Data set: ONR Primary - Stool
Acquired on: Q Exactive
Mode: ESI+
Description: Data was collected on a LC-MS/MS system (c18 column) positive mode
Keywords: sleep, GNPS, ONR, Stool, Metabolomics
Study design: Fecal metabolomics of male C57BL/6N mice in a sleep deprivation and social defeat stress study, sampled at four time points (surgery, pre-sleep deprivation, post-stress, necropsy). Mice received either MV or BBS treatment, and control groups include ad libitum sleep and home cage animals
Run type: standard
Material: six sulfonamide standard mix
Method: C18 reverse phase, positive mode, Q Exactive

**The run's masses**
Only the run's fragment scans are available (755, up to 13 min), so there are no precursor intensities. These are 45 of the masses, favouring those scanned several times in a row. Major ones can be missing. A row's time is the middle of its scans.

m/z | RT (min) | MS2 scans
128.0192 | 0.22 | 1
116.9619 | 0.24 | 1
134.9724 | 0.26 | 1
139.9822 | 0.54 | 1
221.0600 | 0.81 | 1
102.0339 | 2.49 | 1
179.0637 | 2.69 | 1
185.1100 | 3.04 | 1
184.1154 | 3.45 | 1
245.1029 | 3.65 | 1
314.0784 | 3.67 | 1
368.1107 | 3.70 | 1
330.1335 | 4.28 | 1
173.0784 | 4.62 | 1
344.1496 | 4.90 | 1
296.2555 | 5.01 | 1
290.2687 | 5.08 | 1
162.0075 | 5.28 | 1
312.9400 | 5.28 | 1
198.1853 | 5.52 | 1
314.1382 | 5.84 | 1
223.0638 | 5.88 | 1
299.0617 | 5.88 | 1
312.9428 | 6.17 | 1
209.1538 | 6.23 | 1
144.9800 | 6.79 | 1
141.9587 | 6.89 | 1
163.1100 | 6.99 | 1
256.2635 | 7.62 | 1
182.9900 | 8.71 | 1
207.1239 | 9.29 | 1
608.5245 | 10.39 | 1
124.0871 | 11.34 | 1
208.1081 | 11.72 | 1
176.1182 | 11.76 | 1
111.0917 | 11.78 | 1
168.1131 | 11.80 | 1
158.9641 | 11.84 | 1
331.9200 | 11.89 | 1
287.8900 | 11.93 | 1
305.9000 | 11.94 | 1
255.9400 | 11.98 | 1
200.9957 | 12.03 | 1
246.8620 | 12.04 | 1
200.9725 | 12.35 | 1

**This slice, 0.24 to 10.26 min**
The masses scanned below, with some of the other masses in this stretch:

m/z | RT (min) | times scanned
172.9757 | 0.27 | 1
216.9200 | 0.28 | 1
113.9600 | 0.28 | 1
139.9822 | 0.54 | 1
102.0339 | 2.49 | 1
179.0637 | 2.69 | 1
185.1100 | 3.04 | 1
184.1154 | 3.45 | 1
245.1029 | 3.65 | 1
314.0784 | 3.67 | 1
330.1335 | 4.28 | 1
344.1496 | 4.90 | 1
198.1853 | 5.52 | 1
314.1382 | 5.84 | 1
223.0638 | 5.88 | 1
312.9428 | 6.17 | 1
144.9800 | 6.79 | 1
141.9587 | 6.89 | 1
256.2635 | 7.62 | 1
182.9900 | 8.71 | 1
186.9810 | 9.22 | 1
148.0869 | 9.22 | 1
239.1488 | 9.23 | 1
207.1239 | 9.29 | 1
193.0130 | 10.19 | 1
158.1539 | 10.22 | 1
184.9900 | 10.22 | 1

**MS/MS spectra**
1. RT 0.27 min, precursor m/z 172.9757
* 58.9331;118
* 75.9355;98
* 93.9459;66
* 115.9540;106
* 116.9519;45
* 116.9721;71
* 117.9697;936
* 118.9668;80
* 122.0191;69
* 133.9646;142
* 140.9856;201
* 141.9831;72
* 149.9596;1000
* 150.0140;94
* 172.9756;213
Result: Likely inorganic or metal-containing ion.

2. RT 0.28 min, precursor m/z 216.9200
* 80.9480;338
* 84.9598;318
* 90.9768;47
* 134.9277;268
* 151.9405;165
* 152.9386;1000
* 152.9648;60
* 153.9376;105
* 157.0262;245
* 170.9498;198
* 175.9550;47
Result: Likely inorganic or metal-containing ion.

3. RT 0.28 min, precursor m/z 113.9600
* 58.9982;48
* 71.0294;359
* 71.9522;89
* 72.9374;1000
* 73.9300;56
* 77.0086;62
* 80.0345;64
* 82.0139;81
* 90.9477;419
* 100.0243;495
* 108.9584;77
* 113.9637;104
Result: Likely inorganic or metal-containing ion. A better scan would help confirm this.

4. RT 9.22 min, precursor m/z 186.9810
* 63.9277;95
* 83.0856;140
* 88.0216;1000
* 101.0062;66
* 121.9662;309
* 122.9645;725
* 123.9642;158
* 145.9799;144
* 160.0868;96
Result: Mass differences fit CH2O2 + H2O to 122.9645.

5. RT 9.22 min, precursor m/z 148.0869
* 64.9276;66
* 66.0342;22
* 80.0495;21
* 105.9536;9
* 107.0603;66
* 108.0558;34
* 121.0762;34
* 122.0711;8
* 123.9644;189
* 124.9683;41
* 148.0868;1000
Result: Ion formula probably C8H10N3+.

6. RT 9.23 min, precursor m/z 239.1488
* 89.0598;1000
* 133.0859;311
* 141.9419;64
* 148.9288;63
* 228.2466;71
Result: [M+H]+ of C10H22O6; best candidate, uncertain: pentaethylene glycol, OCCOCCOCCOCCOCCO. Likely class: Organooxygen compounds.
Peak formulas, by exact mass: 89.0598: C4H9O2+ loss of C6H14O4 | 133.0859: C6H13O3+ loss of C4H10O3
Candidates for C10H22O6 [M+H]+, with the chance of each: pentaethylene glycol, OCCOCCOCCOCCOCCO, p=0.60 | something else, p=0.40

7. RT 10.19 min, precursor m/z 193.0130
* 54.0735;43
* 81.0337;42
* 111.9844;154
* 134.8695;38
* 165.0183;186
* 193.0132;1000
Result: [M+H]+ of C9H4O5; best candidate, uncertain: Trimellitic anhydride, O=C(O)c1ccc2c(c1)C(=O)OC2=O.

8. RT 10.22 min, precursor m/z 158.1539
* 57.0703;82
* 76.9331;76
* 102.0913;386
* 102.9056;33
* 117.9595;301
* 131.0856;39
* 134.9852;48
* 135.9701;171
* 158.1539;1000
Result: Likely formula C9H19NO ([M+H]+, ion C9H20NO+).

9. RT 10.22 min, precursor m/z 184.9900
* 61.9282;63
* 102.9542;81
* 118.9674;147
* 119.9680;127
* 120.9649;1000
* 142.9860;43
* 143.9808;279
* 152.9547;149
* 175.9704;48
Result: Likely inorganic or metal-containing ion.

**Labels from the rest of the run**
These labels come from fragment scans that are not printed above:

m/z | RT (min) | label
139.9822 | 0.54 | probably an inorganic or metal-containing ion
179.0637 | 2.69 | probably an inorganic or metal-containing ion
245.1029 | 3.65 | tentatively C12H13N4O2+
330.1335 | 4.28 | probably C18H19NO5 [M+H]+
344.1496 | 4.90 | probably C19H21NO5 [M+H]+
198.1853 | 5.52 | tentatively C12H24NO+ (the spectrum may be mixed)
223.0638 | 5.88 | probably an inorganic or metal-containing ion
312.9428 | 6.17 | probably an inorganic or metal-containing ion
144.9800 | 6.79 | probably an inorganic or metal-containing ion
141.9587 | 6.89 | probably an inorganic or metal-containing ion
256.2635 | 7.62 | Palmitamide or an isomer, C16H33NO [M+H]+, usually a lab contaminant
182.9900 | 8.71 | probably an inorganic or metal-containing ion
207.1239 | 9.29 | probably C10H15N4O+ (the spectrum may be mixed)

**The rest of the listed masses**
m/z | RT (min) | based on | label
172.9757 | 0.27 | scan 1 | probably an inorganic or metal-containing ion
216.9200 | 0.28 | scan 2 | probably an inorganic or metal-containing ion
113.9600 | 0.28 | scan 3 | probably an inorganic or metal-containing ion
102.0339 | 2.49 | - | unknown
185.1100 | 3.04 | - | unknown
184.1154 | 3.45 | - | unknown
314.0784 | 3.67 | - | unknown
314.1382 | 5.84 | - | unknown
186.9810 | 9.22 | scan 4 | unknown
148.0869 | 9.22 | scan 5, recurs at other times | tentatively C8H10N3+ (perhaps background, or a peak's tail)
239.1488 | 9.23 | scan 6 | tentatively pentaethylene glycol, C10H22O6 [M+H]+, usually a lab contaminant
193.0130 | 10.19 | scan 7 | tentatively Trimellitic anhydride, C9H4O5 [M+H]+, usually a lab contaminant
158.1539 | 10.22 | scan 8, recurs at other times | probably C9H19NO [M+H]+ (perhaps background, or a peak's tail)
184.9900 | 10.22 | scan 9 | probably an inorganic or metal-containing ion